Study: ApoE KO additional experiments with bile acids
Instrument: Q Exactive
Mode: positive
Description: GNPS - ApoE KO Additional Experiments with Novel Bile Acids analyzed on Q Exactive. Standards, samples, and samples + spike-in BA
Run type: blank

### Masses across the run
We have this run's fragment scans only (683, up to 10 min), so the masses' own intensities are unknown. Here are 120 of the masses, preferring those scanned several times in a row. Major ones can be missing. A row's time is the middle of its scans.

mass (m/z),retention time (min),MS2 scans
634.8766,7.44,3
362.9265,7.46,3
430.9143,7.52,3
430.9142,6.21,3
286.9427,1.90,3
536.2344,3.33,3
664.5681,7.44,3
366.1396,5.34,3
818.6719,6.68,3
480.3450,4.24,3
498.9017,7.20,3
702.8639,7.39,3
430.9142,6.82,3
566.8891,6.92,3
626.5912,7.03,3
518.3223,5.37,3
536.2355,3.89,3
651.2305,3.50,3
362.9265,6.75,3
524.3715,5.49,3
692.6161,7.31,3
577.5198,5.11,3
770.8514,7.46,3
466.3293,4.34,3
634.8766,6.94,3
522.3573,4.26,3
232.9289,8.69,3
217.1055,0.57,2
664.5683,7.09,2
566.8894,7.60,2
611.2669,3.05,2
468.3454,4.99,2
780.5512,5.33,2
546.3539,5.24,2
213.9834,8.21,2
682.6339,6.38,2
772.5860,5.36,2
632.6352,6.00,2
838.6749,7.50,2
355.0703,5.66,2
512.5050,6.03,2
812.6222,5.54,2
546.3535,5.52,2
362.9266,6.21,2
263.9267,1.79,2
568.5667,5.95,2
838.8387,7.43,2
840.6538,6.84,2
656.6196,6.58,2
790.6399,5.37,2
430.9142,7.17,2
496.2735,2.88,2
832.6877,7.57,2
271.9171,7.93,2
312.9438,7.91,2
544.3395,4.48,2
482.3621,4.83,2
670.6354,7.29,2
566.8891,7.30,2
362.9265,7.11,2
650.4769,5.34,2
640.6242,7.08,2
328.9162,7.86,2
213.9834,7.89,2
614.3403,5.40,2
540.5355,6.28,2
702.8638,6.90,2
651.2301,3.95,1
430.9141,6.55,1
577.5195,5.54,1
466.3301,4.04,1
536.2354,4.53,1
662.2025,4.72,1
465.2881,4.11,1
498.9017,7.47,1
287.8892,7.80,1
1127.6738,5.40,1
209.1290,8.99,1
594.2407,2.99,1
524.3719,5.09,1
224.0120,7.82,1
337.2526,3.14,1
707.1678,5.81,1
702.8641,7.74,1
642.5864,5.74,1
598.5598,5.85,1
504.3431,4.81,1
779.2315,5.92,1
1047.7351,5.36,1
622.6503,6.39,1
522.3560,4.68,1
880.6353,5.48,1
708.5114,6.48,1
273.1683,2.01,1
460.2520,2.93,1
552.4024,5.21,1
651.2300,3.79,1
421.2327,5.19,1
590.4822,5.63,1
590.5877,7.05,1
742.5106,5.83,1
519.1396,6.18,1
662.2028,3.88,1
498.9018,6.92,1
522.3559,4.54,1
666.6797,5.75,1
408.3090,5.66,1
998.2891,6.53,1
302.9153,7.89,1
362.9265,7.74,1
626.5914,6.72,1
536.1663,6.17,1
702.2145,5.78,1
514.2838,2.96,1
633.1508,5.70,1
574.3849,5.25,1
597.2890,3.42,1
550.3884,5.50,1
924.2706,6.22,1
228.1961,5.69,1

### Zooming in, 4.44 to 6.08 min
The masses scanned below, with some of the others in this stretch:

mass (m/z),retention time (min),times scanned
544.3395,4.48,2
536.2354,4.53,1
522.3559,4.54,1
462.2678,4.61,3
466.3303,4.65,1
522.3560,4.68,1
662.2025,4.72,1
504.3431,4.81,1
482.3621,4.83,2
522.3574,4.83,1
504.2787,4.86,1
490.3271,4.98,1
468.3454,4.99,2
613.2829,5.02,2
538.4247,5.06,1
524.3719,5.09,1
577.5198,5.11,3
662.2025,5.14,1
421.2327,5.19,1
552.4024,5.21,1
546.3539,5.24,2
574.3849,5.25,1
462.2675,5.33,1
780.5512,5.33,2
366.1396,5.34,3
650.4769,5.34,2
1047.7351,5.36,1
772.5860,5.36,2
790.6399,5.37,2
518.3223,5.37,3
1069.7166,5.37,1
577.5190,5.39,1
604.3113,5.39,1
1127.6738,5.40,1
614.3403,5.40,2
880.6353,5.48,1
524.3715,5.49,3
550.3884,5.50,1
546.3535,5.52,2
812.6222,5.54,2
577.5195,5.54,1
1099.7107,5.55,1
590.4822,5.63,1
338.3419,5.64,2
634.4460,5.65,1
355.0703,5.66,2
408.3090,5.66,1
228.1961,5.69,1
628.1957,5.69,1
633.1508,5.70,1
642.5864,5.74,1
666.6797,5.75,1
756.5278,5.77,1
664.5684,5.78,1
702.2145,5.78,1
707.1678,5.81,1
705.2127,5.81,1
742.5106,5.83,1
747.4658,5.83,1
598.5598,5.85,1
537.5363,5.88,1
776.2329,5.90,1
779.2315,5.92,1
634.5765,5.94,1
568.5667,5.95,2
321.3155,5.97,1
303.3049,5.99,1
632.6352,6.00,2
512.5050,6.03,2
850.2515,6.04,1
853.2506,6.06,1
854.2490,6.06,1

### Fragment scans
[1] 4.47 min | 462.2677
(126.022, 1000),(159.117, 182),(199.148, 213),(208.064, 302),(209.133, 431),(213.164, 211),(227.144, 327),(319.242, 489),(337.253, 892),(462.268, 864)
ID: Best ion formula, uncertain: C26H40NO4S+. (p = 0.64).
Fragment ions: m/z 126.022 C2H8NO3S+ | m/z 159.117 C12H15+ | m/z 199.148 C15H19+ | m/z 208.064 C7H14NO4S+ | m/z 209.133 C16H17+ | m/z 213.164 C16H21+ | m/z 227.144 C16H19O+ | m/z 319.242 C24H31+ | m/z 337.253 C24H33O+ (loss of C2H7NO3S) | m/z 462.268 C26H40NO4S+ (precursor)

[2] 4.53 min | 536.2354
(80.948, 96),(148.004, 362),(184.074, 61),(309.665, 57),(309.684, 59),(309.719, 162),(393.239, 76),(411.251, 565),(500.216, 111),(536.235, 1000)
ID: Neutral losses: 2 H2O to 500.216. No formula scored well. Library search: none.

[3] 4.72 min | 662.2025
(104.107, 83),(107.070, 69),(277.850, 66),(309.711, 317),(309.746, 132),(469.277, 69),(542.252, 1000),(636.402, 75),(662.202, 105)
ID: Small ions: 107.070 C4H11O3+, 104.107 C5H14NO+. No formula scored well. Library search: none.

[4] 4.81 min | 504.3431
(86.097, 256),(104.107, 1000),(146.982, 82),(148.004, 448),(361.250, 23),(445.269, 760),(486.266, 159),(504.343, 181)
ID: A weak lead: LPC O-16:0, C24H52NO6P, [M+Na]+. (p = 0.62).
Fragment ions: m/z 86.097 C5H12N+ | m/z 104.107 C5H14NO+ | m/z 146.982 C2H5NaO4P+ | m/z 445.269 C21H43NaO6P+ (loss of C3H9N) | m/z 504.343 C24H52NNaO6P+ (precursor)

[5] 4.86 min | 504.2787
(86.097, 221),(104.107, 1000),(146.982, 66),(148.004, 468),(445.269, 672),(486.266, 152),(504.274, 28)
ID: Best ion formula, uncertain: C26H43NNaO5S+. This scan alone may not settle the call. (p = 0.73).
Fragment ions: m/z 86.097 C5H12N+ | m/z 104.107 C5H14NO+ | m/z 486.266 C26H41NNaO4S+ (loss of H2O) | m/z 504.274 C26H43NNaO5S+ (precursor)

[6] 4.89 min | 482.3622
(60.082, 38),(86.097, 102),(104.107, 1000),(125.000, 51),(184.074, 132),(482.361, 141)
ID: Elutes with scan 4, and together they fit one molecule, C24H52NO6P, as [M+Na]+ there and [M+H]+ here. C24H52NO6P, seen as [M+H]+: LPC O-16:0.
Fragment ions: m/z 60.082 C3H10N+ | m/z 86.097 C5H12N+ | m/z 104.107 C5H14NO+ | m/z 125.000 C2H6O4P+ | m/z 184.074 C5H15NO4P+ | m/z 482.361 C24H53NO6P+ (precursor)

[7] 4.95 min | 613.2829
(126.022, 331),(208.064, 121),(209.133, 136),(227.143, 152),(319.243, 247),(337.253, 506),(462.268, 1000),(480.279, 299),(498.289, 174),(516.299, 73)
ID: [M+NH4]+ of C26H45NO10S2; a weak lead is 3-Sulfocholyltaurine, CC(CCC(=O)NCCS(=O)(=O)O)C1CCC2C3C(O)CC4CC(OS(=O)(=O)O)CCC4(C)C3CC(O)C12C or something close to it. (p = 0.52).
Fragment ions: m/z 126.022 C2H8NO3S+ | m/z 208.064 C7H14NO4S+ | m/z 227.143 C16H19O+ | m/z 516.299 C26H46NO7S+ (loss of H3NO3S)
Structure candidates for C26H45NO10S2 [M+NH4]+, most likely first: 3-Sulfocholyltaurine, CC(CCC(=O)NCCS(=O)(=O)O)C1CCC2C3C(O)CC4CC(OS(=O)(=O)O)CCC4(C)C3CC(O)C12C (26%) | CC(CCC(=O)NCCS(=O)(=O)O)C1CCC2C3C(OS(=O)(=O)O)CC4CC(O)CCC4(C)C3CC(O)C12C (16%) | none of these (58%)

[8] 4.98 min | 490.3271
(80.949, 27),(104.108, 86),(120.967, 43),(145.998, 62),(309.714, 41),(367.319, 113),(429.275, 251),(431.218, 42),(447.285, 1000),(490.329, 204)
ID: Likely the lipid LPE O-18:0 (C23H50NO6P, [M+Na]+). (p = 0.82).
Fragment ions: m/z 104.108 C5H14NO+ | m/z 145.998 C2H6NNaO3P+ | m/z 367.319 C21H44NaO3+ (loss of C2H6NO3P) | m/z 429.275 C21H43NaO5P+ (loss of C2H7NO) | m/z 447.285 C21H45NaO6P+ (loss of C2H5N) | m/z 490.329 C23H50NNaO6P+ (precursor)

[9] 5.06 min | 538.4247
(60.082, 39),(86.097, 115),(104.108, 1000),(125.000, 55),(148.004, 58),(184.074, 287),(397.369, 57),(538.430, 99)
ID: Ion C28H61NO6P+, likely [M+H]+ of C28H60NO6P; structure open. (p = 0.87).
Fragment ions: m/z 86.097 C5H12N+ | m/z 104.108 C5H14NO+ | m/z 125.000 C2H6O4P+ | m/z 184.074 C5H15NO4P+ | m/z 397.369 C25H49O3+ | m/z 538.430 C28H61NO6P+ (precursor)

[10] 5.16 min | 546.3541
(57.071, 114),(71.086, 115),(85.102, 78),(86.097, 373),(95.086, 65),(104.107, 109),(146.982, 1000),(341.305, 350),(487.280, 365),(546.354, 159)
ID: Ion C26H54NNaO7P+, likely [M+Na]+ of C26H54NO7P; structure open. (p = 1.00). Likely class: Glycerophospholipids.
Fragment ions: m/z 57.071 C4H9+ | m/z 71.086 C5H11+ | m/z 85.102 C6H13+ | m/z 86.097 C5H12N+ | m/z 95.086 C7H11+ | m/z 104.107 C5H14NO+ | m/z 146.982 C2H5NaO4P+ | m/z 341.305 C21H41O3+ | m/z 487.280 C23H45NaO7P+ (loss of C3H9N) | m/z 546.354 C26H54NNaO7P+ (precursor)

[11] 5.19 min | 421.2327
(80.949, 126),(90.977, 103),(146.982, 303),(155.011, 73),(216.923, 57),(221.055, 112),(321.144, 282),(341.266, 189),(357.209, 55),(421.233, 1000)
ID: Tentatively Tri(butoxyethyl)phosphate, CCCCOCCOP(=O)(OCCOCCCC)OCCOCCCC (C18H39O7P, [M+Na]+). (p = 0.58). Likely class: Organic phosphoric acids and derivatives.
Fragment ions: m/z 146.982 C2H5NaO4P+ | m/z 221.055 C6H15NaO5P+ | m/z 321.144 C12H27NaO6P+ (loss of C6H12O) | m/z 341.266 C18H38NaO4+ (loss of HPO3) | m/z 421.233 C18H39NaO7P+ (precursor)
Structure candidates for C18H39O7P [M+Na]+, most likely first: Tri(butoxyethyl)phosphate, CCCCOCCOP(=O)(OCCOCCCC)OCCOCCCC (65%) | 2-[2-(2-dodecoxyethoxy)ethoxy]ethyl dihydrogen phosphate, CCCCCCCCCCCCOCCOCCOCCOP(=O)(O)O (3%) | none of these (32%)

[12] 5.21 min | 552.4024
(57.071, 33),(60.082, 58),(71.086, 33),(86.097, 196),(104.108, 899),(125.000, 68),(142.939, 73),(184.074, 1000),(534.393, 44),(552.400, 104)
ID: Fragments are those of a lysophosphatidylcholine. Mass fits LPC 20:0, C28H58NO7P, as [M+H]+.
Fragment ions: m/z 60.082 C3H10N+ | m/z 86.097 C5H12N+ | m/z 104.108 C5H14NO+ | m/z 125.000 C2H6O4P+ | m/z 184.074 C5H15NO4P+ | m/z 534.393 C28H57NO6P+ (loss of H2O) | m/z 552.400 C28H59NO7P+ (precursor)

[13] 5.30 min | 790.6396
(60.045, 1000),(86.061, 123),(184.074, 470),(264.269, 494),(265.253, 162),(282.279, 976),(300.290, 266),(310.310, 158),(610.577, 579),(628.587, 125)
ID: Neutral losses: C6H10O5 to 628.587, C6H12O6 to 610.577. Small ions: 86.061 C4H8NO+, 60.045 C2H6NO+. No formula scored well. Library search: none.

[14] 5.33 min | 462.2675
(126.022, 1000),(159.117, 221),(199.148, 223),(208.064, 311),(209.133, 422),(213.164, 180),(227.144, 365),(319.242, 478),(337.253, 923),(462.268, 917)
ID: Best ion formula, uncertain: C26H40NO4S+. (p = 0.64).
Fragment ions: m/z 126.022 C2H8NO3S+ | m/z 159.117 C12H15+ | m/z 199.148 C15H19+ | m/z 208.064 C7H14NO4S+ | m/z 209.133 C16H17+ | m/z 213.164 C16H21+ | m/z 227.144 C16H19O+ | m/z 319.242 C24H31+ | m/z 337.253 C24H33O+ (loss of C2H7NO3S) | m/z 462.268 C26H40NO4S+ (precursor)

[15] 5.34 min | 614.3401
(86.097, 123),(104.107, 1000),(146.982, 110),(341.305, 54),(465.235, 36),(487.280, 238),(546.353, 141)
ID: Small ions: 104.107 C5H14NO+, 86.097 C5H12N+. No formula scored well. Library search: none.

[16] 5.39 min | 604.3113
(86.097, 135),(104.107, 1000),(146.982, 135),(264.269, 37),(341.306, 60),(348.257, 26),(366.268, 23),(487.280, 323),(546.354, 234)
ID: Small ions: 104.107 C5H14NO+, 86.097 C5H12N+. No formula scored well. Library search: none.

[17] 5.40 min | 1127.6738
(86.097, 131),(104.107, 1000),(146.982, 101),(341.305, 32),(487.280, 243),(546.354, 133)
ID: Small ions: 104.107 C5H14NO+, 86.097 C5H12N+. No formula scored well. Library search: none.

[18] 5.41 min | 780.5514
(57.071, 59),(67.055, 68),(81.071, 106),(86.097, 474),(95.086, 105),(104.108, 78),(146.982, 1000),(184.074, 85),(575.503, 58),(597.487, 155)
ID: Ion C42H80NNaO8P+, likely [M+Na]+ of C42H80NO8P; structure open. (p = 0.89).
Fragment ions: m/z 57.071 C4H9+ | m/z 67.055 C5H7+ | m/z 81.071 C6H9+ | m/z 86.097 C5H12N+ | m/z 95.086 C7H11+ | m/z 104.108 C5H14NO+ | m/z 146.982 C2H5NaO4P+

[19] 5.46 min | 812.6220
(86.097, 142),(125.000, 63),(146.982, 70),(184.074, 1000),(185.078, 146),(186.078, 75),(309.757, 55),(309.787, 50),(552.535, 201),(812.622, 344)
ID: Likely the lipid PC 38:3 (C46H86NO8P, [M+H]+). (p = 0.90).
Fragment ions: m/z 86.097 C5H12N+ | m/z 125.000 C2H6O4P+ | m/z 184.074 C5H15NO4P+ | m/z 552.535 C35H70NO3+ | m/z 812.622 C46H87NO8P+ (precursor)

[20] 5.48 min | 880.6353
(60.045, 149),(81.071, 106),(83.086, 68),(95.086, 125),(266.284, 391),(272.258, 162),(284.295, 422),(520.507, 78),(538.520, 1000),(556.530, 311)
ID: Neutral losses: C12H20O10 to 556.530. Small ions: 95.086 C7H11+, 83.086 C6H11+, 81.071 C6H9+, 60.045 C2H6NO+. No formula scored well. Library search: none.

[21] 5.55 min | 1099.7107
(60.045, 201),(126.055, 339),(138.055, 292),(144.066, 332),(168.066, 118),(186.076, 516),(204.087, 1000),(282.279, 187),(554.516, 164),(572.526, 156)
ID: Best ion formula, uncertain: C54H103N2O20+. (p = 0.80).
Fragment ions: m/z 60.045 C2H6NO+ | m/z 126.055 C6H8NO2+ | m/z 138.055 C7H8NO2+ | m/z 144.066 C6H10NO3+ | m/z 168.066 C8H10NO3+ | m/z 186.076 C8H12NO4+ | m/z 204.087 C8H14NO5+ | m/z 282.279 C18H36NO+

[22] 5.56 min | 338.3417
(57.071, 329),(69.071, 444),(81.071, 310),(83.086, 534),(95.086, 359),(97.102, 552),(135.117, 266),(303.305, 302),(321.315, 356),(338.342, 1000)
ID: Ion C22H44NO+, likely [M+H]+ of C22H43NO; structure open. (p = 0.96).
Fragment ions: m/z 57.071 C4H9+ | m/z 69.071 C5H9+ | m/z 81.071 C6H9+ | m/z 83.086 C6H11+ | m/z 95.086 C7H11+ | m/z 97.102 C7H13+ | m/z 135.117 C10H15+ | m/z 303.305 C22H39+ (loss of H2O + NH3) | m/z 321.315 C22H41O+ (loss of NH3) | m/z 338.342 C22H44NO+ (precursor)

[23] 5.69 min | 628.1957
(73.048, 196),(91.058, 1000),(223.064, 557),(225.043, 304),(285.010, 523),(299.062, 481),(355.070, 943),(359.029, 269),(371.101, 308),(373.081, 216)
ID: Reads as siloxane background ion. (p = 0.95)

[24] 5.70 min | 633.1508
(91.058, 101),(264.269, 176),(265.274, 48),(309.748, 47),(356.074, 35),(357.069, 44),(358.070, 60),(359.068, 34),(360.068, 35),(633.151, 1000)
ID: No formula scored well. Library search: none.

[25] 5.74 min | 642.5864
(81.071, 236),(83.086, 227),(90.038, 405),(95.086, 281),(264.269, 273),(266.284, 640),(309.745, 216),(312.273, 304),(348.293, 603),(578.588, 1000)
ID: Ion C39H80NO3S+, likely [M+H]+ of C39H79NO3S; structure open. (p = 0.80).
Fragment ions: m/z 81.071 C6H9+ | m/z 83.086 C6H11+ | m/z 90.038 C3H8NS+ | m/z 95.086 C7H11+ | m/z 264.269 C18H34N+ | m/z 266.284 C18H36N+ | m/z 312.273 C19H38NS+ | m/z 348.293 C19H42NO2S+ | m/z 578.588 C38H76NO2+ (loss of CH4OS)

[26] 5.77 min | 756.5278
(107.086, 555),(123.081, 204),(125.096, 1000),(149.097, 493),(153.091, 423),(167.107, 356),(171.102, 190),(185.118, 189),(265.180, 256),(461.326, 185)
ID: [M+NH4]+ of C41H70O11; a weak lead is COCC1(O)OC(C2CC(C)C(C3(C)CCC(C4(C)CC(C)C5(OC(CC6CCC(C)C(C(C)C(=O)O)O6)CC(OC)C5C)O4)O3)O2)C(C)CC1C or something close to it. (p = 0.52).
Fragment ions: m/z 107.086 C8H11+ | m/z 123.081 C8H11O+ | m/z 125.096 C8H13O+ | m/z 149.097 C10H13O+ | m/z 153.091 C9H13O2+ | m/z 167.107 C10H15O2+ | m/z 171.102 C9H15O3+ | m/z 185.118 C10H17O3+ | m/z 265.180 C16H25O3+ | m/z 461.326 C28H45O5+

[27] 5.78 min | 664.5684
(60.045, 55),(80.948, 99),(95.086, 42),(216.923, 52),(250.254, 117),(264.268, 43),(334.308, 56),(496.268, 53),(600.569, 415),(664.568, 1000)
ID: Elutes with scan 25, and together they fit one molecule, C39H79NO3S, as [M+H]+ there and [M+Na]+ here. So this ion is probably C39H79NNaO3S+.
Fragment ions: m/z 60.045 C2H6NO+ | m/z 95.086 C7H11+ | m/z 250.254 C17H32N+ | m/z 334.308 C20H41NNaO+ | m/z 600.569 C38H75NNaO2+ (loss of CH4OS) | m/z 664.568 C39H79NNaO3S+ (precursor)

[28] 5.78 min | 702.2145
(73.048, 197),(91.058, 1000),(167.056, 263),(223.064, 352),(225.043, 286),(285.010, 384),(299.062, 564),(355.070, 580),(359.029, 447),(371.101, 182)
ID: Reads as siloxane background ion. (p = 0.95)

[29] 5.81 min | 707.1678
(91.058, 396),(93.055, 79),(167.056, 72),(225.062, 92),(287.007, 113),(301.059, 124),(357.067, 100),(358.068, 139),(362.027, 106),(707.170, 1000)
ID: Small ions: 93.055 C3H9O3+. No formula scored well. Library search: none.

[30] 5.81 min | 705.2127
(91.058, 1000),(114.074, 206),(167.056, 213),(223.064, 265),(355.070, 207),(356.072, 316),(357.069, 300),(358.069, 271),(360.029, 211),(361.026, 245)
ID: No formula scored well. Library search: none.

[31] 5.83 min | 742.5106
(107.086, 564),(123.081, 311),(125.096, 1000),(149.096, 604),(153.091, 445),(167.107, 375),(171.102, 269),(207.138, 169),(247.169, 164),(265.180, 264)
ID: Tentatively Nigericin, COC1CC(CC2CCC(C)C(C(C)C(=O)O)O2)OC2(OC(C)(C3CCC(C)(C4OC(C5OC(O)(CO)C(C)CC5C)CC4C)O3)CC2C)C1C (C40H68O11, [M+NH4]+). (p = 0.52).
Fragment ions: m/z 107.086 C8H11+ | m/z 123.081 C8H11O+ | m/z 125.096 C8H13O+ | m/z 149.096 C10H13O+ | m/z 153.091 C9H13O2+ | m/z 167.107 C10H15O2+ | m/z 171.102 C9H15O3+ | m/z 207.138 C13H19O2+ | m/z 247.169 C16H23O2+ | m/z 265.180 C16H25O3+
Structure candidates for C40H68O11 [M+NH4]+, most likely first: Nigericin, COC1CC(CC2CCC(C)C(C(C)C(=O)O)O2)OC2(OC(C)(C3CCC(C)(C4OC(C5OC(O)(CO)C(C)CC5C)CC4C)O3)CC2C)C1C (52%) | Abierixin, COC1CC(CC(O)CCC(C)C=C(C)C(=O)O)OC2(OC(C)(C3CCC(C)(C4OC(C5OC(O)(CO)C(C)CC5C)CC4C)O3)CC2C)C1C (12%) | CC1CC(C)C(O)(CO)OC1C1CC(C)C(C2(C)CCC(C3(C)CC(C)C4(OC(CC5CCC(C)C(C(C)C(=O)O)O5)CC(CO)C4C)O3)O2)O1 (4%) | none of these (32%)

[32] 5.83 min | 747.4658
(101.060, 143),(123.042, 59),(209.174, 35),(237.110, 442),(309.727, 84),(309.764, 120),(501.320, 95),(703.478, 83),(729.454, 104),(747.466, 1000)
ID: Elutes with scan 31, and the two masses fit one molecule, C40H68O11, as [M+NH4]+ there and [M+Na]+ here. Nigericin, COC1CC(CC2CCC(C)C(C(C)C(=O)O)O2)OC2(OC(C)(C3CCC(C)(C4OC(C5OC(O)(CO)C(C)CC5C)CC4C)O3)CC2C)C1C or a close isomer (C40H68O11, [M+Na]+). (p = 0.93).
Fragment ions: m/z 101.060 C5H9O2+ | m/z 123.042 C5H8NaO2+ | m/z 237.110 C11H18NaO4+ | m/z 703.478 C39H68NaO9+ (loss of CO2) | m/z 729.454 C40H66NaO10+ (loss of H2O) | m/z 747.466 C40H68NaO11+ (precursor)
Structure candidates for C40H68O11 [M+Na]+, most likely first: Nigericin, COC1CC(CC2CCC(C)C(C(C)C(=O)O)O2)OC2(OC(C)(C3CCC(C)(C4OC(C5OC(O)(CO)C(C)CC5C)CC4C)O3)CC2C)C1C (44%) | Abierixin, COC1CC(CC(O)CCC(C)C=C(C)C(=O)O)OC2(OC(C)(C3CCC(C)(C4OC(C5OC(O)(CO)C(C)CC5C)CC4C)O3)CC2C)C1C (10%) | COC1CC(CC2CCC(C)C(C(C)C(=O)O)O2)OC2(OC(C)(C3CCC(C)(C4OC(C5OC(O)(O)C(C)(O)CC5C)CC4C)C3)CC2C)C1C (in silico) (4%) | none of these (42%)

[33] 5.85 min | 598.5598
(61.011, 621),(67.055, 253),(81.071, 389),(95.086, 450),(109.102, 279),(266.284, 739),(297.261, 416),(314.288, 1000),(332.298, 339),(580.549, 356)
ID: Best ion formula, uncertain: C37H76NO2S+. (p = 0.62).
Fragment ions: m/z 61.011 C2H5S+ | m/z 67.055 C5H7+ | m/z 81.071 C6H9+ | m/z 95.086 C7H11+ | m/z 109.102 C8H13+ | m/z 266.284 C18H36N+ | m/z 297.261 C19H37S+ | m/z 314.288 C19H40NS+ | m/z 332.298 C19H42NOS+ | m/z 580.549 C37H74NOS+ (loss of H2O)

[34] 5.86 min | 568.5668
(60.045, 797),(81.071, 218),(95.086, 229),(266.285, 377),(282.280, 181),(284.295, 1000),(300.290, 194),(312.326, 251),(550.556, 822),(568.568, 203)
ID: Likely the lipid Cer 36:0;O2 (C36H73NO3, [M+H]+). (p = 0.78).
Fragment ions: m/z 60.045 C2H6NO+ | m/z 81.071 C6H9+ | m/z 95.086 C7H11+ | m/z 266.285 C18H36N+ | m/z 282.280 C18H36NO+ | m/z 284.295 C18H38NO+ | m/z 300.290 C18H38NO2+ | m/z 312.326 C20H42NO+ | m/z 550.556 C36H72NO2+ (loss of H2O) | m/z 568.568 C36H74NO3+ (precursor)

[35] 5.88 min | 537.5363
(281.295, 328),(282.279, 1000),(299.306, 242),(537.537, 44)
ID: Likely N-[2-(hexadecanoylamino)ethyl]hexadecanamide, CCCCCCCCCCCCCCCC(=O)NCCNC(=O)CCCCCCCCCCCCCCC or a close isomer (C34H68N2O2, [M+H]+). (p = 0.73).
Fragment ions: m/z 281.295 C18H37N2+ | m/z 282.279 C18H36NO+ | m/z 299.306 C18H39N2O+ | m/z 537.537 C34H69N2O2+ (precursor)

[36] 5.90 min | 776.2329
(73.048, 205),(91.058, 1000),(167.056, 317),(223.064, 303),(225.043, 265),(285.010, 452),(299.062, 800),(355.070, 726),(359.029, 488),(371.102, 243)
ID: Reads as siloxane background ion. (p = 0.95)

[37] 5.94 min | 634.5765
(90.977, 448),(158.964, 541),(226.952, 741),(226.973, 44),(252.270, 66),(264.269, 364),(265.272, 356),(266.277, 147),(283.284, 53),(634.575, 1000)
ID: Best ion formula, uncertain: C38H77NNaO4+. Another ion of the same compound would help confirm this. Much of the strong signal is not assigned to this ion.

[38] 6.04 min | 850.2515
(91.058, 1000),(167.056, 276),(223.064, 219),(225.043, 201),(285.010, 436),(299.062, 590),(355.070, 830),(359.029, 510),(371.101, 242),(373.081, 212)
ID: Reads as siloxane background ion. (p = 0.95)

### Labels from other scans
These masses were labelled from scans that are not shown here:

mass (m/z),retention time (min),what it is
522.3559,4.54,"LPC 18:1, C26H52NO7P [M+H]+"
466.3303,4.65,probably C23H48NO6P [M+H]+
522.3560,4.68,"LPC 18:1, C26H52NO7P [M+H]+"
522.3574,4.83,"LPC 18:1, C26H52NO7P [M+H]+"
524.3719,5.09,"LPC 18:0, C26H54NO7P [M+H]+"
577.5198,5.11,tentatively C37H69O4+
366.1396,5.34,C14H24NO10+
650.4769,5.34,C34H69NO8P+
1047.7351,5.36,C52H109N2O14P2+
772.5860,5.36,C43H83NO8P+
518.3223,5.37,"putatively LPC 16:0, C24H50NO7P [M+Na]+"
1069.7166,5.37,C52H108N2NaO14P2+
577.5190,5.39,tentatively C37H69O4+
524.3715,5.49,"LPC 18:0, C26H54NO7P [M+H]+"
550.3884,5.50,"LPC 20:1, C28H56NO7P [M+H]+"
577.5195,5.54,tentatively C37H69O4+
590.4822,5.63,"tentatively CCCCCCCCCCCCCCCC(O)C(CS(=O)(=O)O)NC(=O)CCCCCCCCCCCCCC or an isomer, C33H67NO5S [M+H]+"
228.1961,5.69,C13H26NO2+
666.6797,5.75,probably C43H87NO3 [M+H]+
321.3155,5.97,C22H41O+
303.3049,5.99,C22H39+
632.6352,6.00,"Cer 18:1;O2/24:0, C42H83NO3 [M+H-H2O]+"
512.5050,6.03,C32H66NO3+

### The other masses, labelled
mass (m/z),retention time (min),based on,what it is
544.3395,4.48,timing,probably [M+Na]+ of the molecule that gives 522.3559 (LPC 18:1)
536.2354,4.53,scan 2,unassigned
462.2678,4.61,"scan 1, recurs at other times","tentatively C26H40NO4S+ (perhaps background, or a peak's tail)"
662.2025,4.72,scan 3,unassigned
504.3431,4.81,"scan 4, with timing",probably [M+Na]+ of the molecule that gives 482.3621 (putatively LPC O-16:0)
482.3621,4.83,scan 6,"putatively LPC O-16:0, C24H52NO6P [M+H]+"
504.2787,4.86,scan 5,tentatively C26H43NNaO5S+
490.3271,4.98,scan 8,"likely LPE O-18:0, C23H50NO6P [M+Na]+"
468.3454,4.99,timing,probably [M+H]+ of the molecule that gives 490.3271 (likely LPE O-18:0)
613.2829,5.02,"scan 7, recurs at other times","tentatively 3-Sulfocholyltaurine or an isomer, C26H45NO10S2 [M+NH4]+ (perhaps background, or a peak's tail)"
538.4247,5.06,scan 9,probably C28H60NO6P [M+H]+
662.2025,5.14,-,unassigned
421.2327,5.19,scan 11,"tentatively Tri(butoxyethyl)phosphate, C18H39O7P [M+Na]+, usually a lab contaminant"
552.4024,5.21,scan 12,"LPC 20:0, C28H58NO7P [M+H]+"
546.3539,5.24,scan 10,probably C26H54NO7P [M+Na]+
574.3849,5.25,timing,probably [M+Na]+ of the molecule that gives 552.4024 (LPC 20:0)
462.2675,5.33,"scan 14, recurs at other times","tentatively C26H40NO4S+ (perhaps background, or a peak's tail)"
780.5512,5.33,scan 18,probably C42H80NO8P [M+Na]+
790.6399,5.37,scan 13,unassigned
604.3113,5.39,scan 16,unassigned
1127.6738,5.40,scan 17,unassigned
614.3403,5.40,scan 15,unassigned
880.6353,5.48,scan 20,unassigned
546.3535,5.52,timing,probably [M+Na]+ of the molecule that gives 524.3715 (LPC 18:0)
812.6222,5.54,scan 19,"likely PC 38:3, C46H86NO8P [M+H]+"
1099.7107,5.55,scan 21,tentatively C54H103N2O20+
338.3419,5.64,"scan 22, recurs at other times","probably C22H43NO [M+H]+ (perhaps background, or a peak's tail)"
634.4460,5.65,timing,probably [M+2Na-H]+ of the molecule that gives 590.4822 (C33H67NO5S)
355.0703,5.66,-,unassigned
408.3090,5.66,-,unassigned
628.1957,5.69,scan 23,probably a siloxane background ion
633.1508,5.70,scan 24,unassigned
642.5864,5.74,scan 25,probably C39H79NO3S [M+H]+
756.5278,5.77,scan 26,"tentatively COCC1(O)OC(C2CC(C)C(C3(C)CCC(C4(C)CC(C)C5(OC(CC6CCC(C)C(C(C)C(=O)O)O6)CC(OC)C5C)O4)O3)O2)C(C)CC1C or an isomer, C41H70O11 [M+NH4]+"
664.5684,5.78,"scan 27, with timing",probably [M+Na]+ of the molecule that gives 642.5864 (C39H79NO3S)
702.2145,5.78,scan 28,probably a siloxane background ion
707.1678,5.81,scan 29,unassigned
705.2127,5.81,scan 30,unassigned
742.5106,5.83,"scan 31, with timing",probably [M+NH4]+ of the molecule that gives 747.4658 (Nigericin or an isomer)
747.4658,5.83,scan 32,"Nigericin or an isomer, C40H68O11 [M+Na]+"
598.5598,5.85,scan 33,tentatively C37H76NO2S+
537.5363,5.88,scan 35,"likely N-[2-(hexadecanoylamino)ethyl]hexadecanamide or an isomer, C34H68N2O2 [M+H]+, usually a lab contaminant"
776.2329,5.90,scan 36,probably a siloxane background ion
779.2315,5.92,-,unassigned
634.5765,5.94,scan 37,tentatively C38H77NNaO4+ (the spectrum may be mixed)
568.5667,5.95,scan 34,"likely Cer 36:0;O2, C36H73NO3 [M+H]+"
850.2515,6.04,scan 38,probably a siloxane background ion
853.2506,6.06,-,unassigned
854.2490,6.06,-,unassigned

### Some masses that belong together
- At 4.54 min, 2 masses probably come from one molecule, LPC 18:1 (C26H52NO7P): 522.3559 [M+H]+ and 544.3395 [M+Na]+.
- At 4.83 min, 2 masses probably come from one molecule, putatively LPC O-16:0 (C24H52NO6P): 482.3621 [M+H]+ and 504.3431 [M+Na]+.
- At 4.98 min, 2 masses probably come from one molecule, likely LPE O-18:0 (C23H50NO6P): 490.3271 [M+Na]+ and 468.3454 [M+H]+.
- At 5.21 min, 2 masses probably come from one molecule, LPC 20:0 (C28H58NO7P): 552.4024 [M+H]+ and 574.3849 [M+Na]+.
- At 5.49 min, 2 masses probably come from one molecule, LPC 18:0 (C26H54NO7P): 524.3715 [M+H]+ and 546.3535 [M+Na]+.
- At 5.63 min, 2 masses probably come from one molecule, tentatively CCCCCCCCCCCCCCCC(O)C(CS(=O)(=O)O)NC(=O)CCCCCCCCCCCCCC or an isomer (C33H67NO5S): 590.4822 [M+H]+ and 634.4460 [M+2Na-H]+.
- At 5.74 min, 2 masses probably come from one molecule, C39H79NO3S: 642.5864 [M+H]+ and 664.5684 [M+Na]+.
- At 5.83 min, 2 masses probably come from one molecule, Nigericin or an isomer (C40H68O11): 747.4658 [M+Na]+ and 742.5106 [M+NH4]+.